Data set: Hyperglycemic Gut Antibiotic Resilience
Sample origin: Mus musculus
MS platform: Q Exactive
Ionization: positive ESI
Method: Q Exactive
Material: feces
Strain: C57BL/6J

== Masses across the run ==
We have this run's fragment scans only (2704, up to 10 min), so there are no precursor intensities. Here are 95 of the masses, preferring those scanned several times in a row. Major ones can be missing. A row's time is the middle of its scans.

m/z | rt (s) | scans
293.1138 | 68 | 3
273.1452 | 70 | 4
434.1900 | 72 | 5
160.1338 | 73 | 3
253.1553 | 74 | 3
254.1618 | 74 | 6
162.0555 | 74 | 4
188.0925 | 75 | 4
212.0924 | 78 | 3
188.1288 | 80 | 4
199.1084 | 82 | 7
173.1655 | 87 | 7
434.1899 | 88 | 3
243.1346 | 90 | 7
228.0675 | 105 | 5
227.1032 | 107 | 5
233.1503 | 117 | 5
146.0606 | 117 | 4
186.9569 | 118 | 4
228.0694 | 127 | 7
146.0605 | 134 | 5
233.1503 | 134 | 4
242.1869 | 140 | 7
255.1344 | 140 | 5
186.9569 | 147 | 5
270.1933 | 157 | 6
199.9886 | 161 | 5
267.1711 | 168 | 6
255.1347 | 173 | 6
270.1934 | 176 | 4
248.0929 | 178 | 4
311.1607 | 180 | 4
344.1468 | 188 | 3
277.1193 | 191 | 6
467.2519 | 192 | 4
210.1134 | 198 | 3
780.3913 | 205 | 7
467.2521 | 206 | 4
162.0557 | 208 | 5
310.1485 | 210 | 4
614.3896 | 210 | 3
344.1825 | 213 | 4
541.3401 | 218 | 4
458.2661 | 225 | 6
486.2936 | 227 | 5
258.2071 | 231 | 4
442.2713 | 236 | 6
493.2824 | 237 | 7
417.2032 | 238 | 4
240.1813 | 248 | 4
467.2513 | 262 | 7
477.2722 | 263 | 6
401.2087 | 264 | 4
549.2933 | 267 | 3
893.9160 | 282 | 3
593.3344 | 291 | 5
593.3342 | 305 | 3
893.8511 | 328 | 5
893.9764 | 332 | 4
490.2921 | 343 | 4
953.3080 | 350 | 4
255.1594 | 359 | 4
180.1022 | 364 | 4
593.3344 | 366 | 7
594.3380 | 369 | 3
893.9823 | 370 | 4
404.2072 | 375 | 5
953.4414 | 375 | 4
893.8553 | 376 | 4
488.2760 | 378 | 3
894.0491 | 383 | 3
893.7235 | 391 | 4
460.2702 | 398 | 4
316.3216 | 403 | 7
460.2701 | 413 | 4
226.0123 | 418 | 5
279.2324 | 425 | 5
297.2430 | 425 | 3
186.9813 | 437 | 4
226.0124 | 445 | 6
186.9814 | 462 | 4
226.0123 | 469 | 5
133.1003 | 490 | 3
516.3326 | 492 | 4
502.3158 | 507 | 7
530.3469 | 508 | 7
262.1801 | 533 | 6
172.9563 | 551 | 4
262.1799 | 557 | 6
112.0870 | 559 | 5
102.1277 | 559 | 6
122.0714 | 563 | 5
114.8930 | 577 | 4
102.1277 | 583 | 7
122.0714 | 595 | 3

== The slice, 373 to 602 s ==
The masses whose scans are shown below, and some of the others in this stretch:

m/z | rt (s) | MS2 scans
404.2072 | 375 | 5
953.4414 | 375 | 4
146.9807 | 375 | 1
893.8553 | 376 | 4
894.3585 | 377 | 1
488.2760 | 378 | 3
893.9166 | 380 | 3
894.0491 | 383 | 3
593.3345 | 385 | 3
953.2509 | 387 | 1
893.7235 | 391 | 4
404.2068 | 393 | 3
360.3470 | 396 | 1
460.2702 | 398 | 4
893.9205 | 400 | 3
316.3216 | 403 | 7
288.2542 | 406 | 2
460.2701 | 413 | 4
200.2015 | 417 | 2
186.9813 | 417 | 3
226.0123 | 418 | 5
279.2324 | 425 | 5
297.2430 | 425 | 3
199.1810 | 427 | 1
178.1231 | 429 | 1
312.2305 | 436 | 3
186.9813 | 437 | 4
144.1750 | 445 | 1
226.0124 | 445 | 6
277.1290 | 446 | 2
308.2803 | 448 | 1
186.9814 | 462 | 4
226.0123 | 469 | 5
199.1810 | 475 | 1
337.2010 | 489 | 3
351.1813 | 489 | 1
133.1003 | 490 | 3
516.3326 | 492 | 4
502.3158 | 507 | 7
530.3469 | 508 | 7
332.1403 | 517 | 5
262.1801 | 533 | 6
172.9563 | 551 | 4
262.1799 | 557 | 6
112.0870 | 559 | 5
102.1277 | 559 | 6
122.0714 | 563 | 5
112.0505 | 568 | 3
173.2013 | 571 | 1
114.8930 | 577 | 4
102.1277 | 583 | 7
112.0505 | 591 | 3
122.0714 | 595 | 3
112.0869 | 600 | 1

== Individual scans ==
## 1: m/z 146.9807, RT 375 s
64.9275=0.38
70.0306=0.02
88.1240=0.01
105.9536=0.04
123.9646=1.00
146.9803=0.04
Reads as inorganic or metal-containing ion. Estimated probability 0.80.

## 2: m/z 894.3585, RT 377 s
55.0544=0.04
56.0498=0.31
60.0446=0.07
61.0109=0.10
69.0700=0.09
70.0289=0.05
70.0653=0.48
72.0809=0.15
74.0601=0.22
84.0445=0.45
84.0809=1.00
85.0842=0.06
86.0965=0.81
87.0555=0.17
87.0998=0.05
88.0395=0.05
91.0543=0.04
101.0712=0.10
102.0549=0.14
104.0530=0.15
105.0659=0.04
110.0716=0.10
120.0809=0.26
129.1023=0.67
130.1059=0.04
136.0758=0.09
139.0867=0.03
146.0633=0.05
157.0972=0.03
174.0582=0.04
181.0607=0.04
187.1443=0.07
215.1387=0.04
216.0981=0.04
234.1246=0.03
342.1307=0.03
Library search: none. No confident formula. By mass alone: 136.0758 C8H10NO+, 129.1023 C6H13N2O+, 120.0809 C8H10N+, 110.0716 C5H8N3+, 102.0549 C4H8NO2+, 101.0712 C4H9N2O+, 88.0395 C3H6NO2+, 87.0555 C3H7N2O+, 86.0965 C5H12N+, 84.0809 C5H10N+, 84.0445 C4H6NO+, 74.0601 C3H8NO+, 72.0809 C4H10N+, 70.0653 C4H8N+, 70.0289 C3H4NO+, 69.0700 C5H9+, 60.0446 C2H6NO+, 56.0498 C3H6N+.

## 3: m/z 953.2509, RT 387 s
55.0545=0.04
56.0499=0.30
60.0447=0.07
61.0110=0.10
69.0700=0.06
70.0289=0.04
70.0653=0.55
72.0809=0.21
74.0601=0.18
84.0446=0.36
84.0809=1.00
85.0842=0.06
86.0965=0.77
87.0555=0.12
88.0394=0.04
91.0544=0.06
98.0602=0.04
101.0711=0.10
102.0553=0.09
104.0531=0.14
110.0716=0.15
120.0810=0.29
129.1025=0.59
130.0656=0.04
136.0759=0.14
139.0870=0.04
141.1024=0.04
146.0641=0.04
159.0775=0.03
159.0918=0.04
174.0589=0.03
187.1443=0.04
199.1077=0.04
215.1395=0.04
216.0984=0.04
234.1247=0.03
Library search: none. No confident formula. By mass alone: 136.0759 C8H10NO+, 129.1025 C6H13N2O+, 120.0810 C8H10N+, 110.0716 C5H8N3+, 102.0553 C4H8NO2+, 101.0711 C4H9N2O+, 91.0544 C7H7+, 87.0555 C3H7N2O+, 86.0965 C5H12N+, 84.0809 C5H10N+, 84.0446 C4H6NO+, 74.0601 C3H8NO+, 72.0809 C4H10N+, 70.0653 C4H8N+, 69.0700 C5H9+, 60.0447 C2H6NO+, 56.0499 C3H6N+.

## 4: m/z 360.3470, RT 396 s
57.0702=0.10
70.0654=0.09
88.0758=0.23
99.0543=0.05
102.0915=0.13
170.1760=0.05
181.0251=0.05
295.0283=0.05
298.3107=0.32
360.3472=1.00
C21H46NO3+; most likely C21H45NO3 as [M+H]+. No structure assigned. Estimated probability 0.96. Class: Organonitrogen compounds.
Assigned peaks:
  57.0702 = C4H9+
  70.0654 = C4H8N+
  88.0758 = C4H10NO+
  102.0915 = C5H12NO+
  298.3107 = C19H40NO+ (C2H6O2 lost)
  360.3472 = C21H46NO3+ (precursor)
Possible structures for C21H45NO3 [M+H]+ (probability):
  CCCCCCCCCCCCCCCN(CCO)CCOCCO (in silico): 0.22
  not listed: 0.78

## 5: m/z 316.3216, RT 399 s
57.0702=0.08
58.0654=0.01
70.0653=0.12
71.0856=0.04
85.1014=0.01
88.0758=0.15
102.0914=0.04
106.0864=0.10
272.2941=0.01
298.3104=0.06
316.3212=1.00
Composition C19H42NO2+; not identified further. Estimated probability 1.00.
Assigned peaks:
  57.0702 = C4H9+
  71.0856 = C5H11+
  85.1014 = C6H13+
  272.2941 = C17H38NO+ (C2H4O lost)
  298.3104 = C19H40NO+ (H2O lost)
  316.3212 = C19H42NO2+ (precursor)

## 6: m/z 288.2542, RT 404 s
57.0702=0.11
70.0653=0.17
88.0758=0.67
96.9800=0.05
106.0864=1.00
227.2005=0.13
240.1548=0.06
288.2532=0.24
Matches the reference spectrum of Lauryl diethanolamide. Formula C16H33NO3, ion [M+H]+, structure C(CCCCC)CCCCCC(=O)N(CCO)CCO. Chain isomers are possible.
Assigned peaks:
  57.0702 = C4H9+
  70.0653 = C4H8N+
  88.0758 = C4H10NO+
  106.0864 = C4H12NO2+
  227.2005 = C14H27O2+ (C2H7NO lost)
  288.2532 = C16H34NO3+ (precursor)

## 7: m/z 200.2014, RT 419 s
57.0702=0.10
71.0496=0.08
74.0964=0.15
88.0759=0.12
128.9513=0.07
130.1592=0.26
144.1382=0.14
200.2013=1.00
C12H26NO+; most likely C12H25NO as [M+H]+. No structure assigned. Estimated probability 0.99.
Assigned peaks:
  57.0702 = C4H9+
  71.0496 = C4H7O+
  74.0964 = C4H12N+
  88.0759 = C4H10NO+
  130.1592 = C8H20N+ (C4H6O lost)
  144.1382 = C8H18NO+ (C4H8 lost)
  200.2013 = C12H26NO+ (precursor)
Possible structures for C12H25NO [M+H]+ (probability):
  N,N-dibutylbutanamide, CCCCN(CCCC)C(=O)CCC: 0.47
  not listed: 0.53

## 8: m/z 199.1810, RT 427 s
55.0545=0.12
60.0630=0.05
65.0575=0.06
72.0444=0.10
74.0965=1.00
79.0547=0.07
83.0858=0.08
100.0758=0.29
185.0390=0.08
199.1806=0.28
C11H23N2O+; most likely C11H22N2O as [M+H]+. No structure assigned. Estimated probability 0.95. Class: Organic carbonic acids and derivatives.
Assigned peaks:
  55.0545 = C4H7+
  72.0444 = C3H6NO+
  74.0965 = C4H12N+
  79.0547 = C6H7+
  83.0858 = C6H11+
  100.0758 = C5H10NO+ (C6H13N lost)
  199.1806 = C11H23N2O+ (precursor)
Possible structures for C11H22N2O [M+H]+ (probability):
  3-cyclohexyl-1,1-diethylurea, CCN(CC)C(=O)NC1CCCCC1: 0.20
  not listed: 0.80

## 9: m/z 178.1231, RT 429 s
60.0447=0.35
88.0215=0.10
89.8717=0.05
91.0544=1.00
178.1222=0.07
C11H16NO+; most likely C11H15NO as [M+H]+. No structure assigned. Estimated probability 0.93. Class: Benzene and substituted derivatives.
Assigned peaks:
  60.0447 = C2H6NO+
  91.0544 = C7H7+ (C4H9NO lost)
  178.1222 = C11H16NO+ (precursor)
Possible structures for C11H15NO [M+H]+ (probability):
  N-[(1R)-1-phenylpropyl]acetamide, CCC(NC(C)=O)c1ccccc1: 0.15
  CC(=O)NC(C)Cc1ccccc1: 0.13
  2-(1-phenylpropan-2-ylamino)acetaldehyde, CC(Cc1ccccc1)NCC=O: 0.06
  not listed: 0.66

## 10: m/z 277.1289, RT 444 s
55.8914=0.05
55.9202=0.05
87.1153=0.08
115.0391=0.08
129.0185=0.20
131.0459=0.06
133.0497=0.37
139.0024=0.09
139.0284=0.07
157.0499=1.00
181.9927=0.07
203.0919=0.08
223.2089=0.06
[M+H]+ of C12H20O7, probably Triethyl citrate, CCOC(=O)CC(O)(CC(=O)OCC)C(=O)OCC. Estimated probability 0.90.
Assigned peaks:
  115.0391 = C5H7O3+
  129.0185 = C5H5O4+
  133.0497 = C5H9O4+
  157.0499 = C7H9O4+
  203.0919 = C9H15O5+ (C3H6O2 lost)
Possible structures for C12H20O7 [M+H]+ (probability):
  Triethyl citrate, CCOC(=O)CC(O)(CC(=O)OCC)C(=O)OCC: 0.90
  not listed: 0.10

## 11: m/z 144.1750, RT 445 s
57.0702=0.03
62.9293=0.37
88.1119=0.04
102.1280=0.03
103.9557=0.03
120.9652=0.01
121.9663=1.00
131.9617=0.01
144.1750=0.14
Tentative composition C9H22N+. Much of the strong signal is not assigned to this ion.

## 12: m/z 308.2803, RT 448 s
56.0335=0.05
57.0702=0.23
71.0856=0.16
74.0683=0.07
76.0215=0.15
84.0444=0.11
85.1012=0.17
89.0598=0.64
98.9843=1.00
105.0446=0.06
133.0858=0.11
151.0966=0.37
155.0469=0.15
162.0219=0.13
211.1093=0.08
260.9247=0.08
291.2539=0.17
C16H38NO4+; most likely C16H34O4 as [M+NH4]+. No structure assigned. Estimated probability 0.91. Class: Organooxygen compounds.
Assigned peaks:
  57.0702 = C4H9+
  71.0856 = C5H11+
  85.1012 = C6H13+
  151.0966 = C6H15O4+
  291.2539 = C16H35O4+ (NH3 lost)
Possible structures for C16H34O4 [M+NH4]+ (probability):
  2-[2-(2-decoxyethoxy)ethoxy]ethanol, CCCCCCCCCCOCCOCCOCCO: 0.18
  2-[2-[2-(8-methylnonoxy)ethoxy]ethoxy]ethanol, CC(C)CCCCCCCOCCOCCOCCO: 0.08
  2-[2-[2-(2-methylnonoxy)ethoxy]ethoxy]ethanol, CCCCCCCC(C)COCCOCCOCCO: 0.04
  2-[2-[2-(3-methylnonoxy)ethoxy]ethoxy]ethanol, CCCCCCC(C)CCOCCOCCOCCO: 0.03
  not listed: 0.67

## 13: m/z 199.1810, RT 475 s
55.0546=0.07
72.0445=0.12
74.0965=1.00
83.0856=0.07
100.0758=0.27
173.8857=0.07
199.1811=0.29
C11H23N2O+; most likely C11H22N2O as [M+H]+. No structure assigned. Estimated probability 0.96. Class: Organic carbonic acids and derivatives.
Assigned peaks:
  55.0546 = C4H7+
  72.0445 = C3H6NO+
  74.0965 = C4H12N+
  83.0856 = C6H11+
  100.0758 = C5H10NO+ (C6H13N lost)
  199.1811 = C11H23N2O+ (precursor)
Possible structures for C11H22N2O [M+H]+ (probability):
  3-cyclohexyl-1,1-diethylurea, CCN(CC)C(=O)NC1CCCCC1: 0.20
  not listed: 0.80

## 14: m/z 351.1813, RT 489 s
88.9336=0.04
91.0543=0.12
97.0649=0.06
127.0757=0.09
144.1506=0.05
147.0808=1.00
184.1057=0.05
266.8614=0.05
Composition C19H27O6+; not identified further. Estimated probability 0.99.
Assigned peaks:
  91.0543 = C7H7+
  97.0649 = C6H9O+
  127.0757 = C7H11O2+
  147.0808 = C10H11O+

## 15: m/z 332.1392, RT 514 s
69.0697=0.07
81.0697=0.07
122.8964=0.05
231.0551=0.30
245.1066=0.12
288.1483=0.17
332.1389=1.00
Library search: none. No confident formula. Mass differences fit CO2 to 288.1483. By mass alone: 81.0697 C6H9+, 69.0697 C5H9+.

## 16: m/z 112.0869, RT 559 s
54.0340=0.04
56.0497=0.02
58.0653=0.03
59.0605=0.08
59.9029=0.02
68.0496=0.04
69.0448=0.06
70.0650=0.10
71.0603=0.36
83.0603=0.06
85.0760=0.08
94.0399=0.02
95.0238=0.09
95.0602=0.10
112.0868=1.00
Composition C5H10N3+; not identified further. May be an in-source fragment. Estimated probability 1.00.
Assigned peaks:
  54.0340 = C3H4N+ (C2H6N2 lost)
  56.0497 = C3H6N+ (C2H4N2 lost)
  58.0653 = C3H8N+ (C2H2N2 lost)
  59.0605 = C2H7N2+ (C3H3N lost)
  68.0496 = C4H6N+ (CH4N2 lost)
  69.0448 = C3H5N2+ (C2H5N lost)
  70.0650 = C4H8N+ (CH2N2 lost)
  71.0603 = C3H7N2+ (C2H3N lost)
  83.0603 = C4H7N2+ (CH3N lost)
  85.0760 = C4H9N2+ (HCN lost)
  95.0602 = C5H7N2+ (NH3 lost)
  112.0868 = C5H10N3+ (precursor)

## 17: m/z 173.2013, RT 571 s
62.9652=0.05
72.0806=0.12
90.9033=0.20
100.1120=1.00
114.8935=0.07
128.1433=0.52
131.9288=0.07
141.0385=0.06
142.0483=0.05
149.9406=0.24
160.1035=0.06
C10H25N2+; most likely C10H24N2 as [M+H]+. No structure assigned. Estimated probability 0.90. Class: Organonitrogen compounds. This scan alone may not settle the call.
Assigned peaks:
  72.0806 = C4H10N+
  100.1120 = C6H14N+ (C4H11N lost)
  128.1433 = C8H18N+ (C2H7N lost)

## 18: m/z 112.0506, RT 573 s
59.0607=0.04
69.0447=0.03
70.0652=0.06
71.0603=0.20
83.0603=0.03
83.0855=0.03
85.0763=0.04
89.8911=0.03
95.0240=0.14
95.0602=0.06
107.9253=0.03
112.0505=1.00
C4H6N3O+; most likely C4H5N3O as [M+H]+. No structure assigned.

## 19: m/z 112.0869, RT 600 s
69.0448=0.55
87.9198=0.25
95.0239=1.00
Tentative composition C5H10N3+. May be an in-source fragment.

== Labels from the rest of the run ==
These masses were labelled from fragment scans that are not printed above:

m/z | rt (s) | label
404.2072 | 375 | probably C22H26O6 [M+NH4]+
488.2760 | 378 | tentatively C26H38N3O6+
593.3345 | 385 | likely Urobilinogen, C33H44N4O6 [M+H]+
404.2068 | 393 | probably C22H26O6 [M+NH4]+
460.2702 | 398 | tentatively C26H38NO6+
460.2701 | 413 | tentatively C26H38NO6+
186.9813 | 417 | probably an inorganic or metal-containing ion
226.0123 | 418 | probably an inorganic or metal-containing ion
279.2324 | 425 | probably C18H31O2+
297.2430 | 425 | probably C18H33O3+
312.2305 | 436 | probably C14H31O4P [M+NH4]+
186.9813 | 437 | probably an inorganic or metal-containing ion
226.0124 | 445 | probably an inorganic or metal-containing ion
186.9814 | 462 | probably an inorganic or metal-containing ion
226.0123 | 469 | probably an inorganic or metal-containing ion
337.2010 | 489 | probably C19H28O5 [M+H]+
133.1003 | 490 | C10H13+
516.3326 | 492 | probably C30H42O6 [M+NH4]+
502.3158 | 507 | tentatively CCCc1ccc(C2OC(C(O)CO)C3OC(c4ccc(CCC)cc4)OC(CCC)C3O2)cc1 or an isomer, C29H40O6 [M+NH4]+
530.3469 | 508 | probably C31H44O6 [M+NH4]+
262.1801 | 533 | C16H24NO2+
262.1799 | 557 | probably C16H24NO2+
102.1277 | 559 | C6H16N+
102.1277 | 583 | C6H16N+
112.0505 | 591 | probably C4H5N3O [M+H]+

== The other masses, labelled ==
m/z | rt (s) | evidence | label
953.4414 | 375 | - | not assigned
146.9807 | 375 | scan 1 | probably an inorganic or metal-containing ion
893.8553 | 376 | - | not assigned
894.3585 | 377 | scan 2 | not assigned
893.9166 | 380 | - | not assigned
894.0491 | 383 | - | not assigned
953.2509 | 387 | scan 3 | not assigned
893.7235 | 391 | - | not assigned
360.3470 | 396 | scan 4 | probably C21H45NO3 [M+H]+
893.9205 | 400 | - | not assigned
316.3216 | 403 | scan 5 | C19H42NO2+
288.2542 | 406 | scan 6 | putatively Lauryl diethanolamide or an isomer, C16H33NO3 [M+H]+, usually a lab contaminant
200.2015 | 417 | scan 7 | probably C12H25NO [M+H]+
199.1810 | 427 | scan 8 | probably C11H22N2O [M+H]+
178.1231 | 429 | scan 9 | probably C11H15NO [M+H]+
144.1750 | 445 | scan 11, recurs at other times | tentatively C9H22N+ (the spectrum may be mixed) (perhaps background, or a peak's tail)
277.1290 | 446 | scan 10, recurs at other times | likely Triethyl citrate, C12H20O7 [M+H]+, usually a lab contaminant (perhaps background, or a peak's tail)
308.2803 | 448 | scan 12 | probably C16H34O4 [M+NH4]+
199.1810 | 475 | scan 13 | probably C11H22N2O [M+H]+
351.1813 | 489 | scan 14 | C19H27O6+
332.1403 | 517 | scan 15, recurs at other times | not assigned (perhaps background, or a peak's tail)
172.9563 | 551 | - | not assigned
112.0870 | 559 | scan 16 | C5H10N3+
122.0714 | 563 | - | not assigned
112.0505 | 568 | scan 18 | probably C4H5N3O [M+H]+
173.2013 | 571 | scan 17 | probably C10H24N2 [M+H]+
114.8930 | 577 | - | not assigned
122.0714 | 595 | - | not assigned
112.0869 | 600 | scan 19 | tentatively C5H10N3+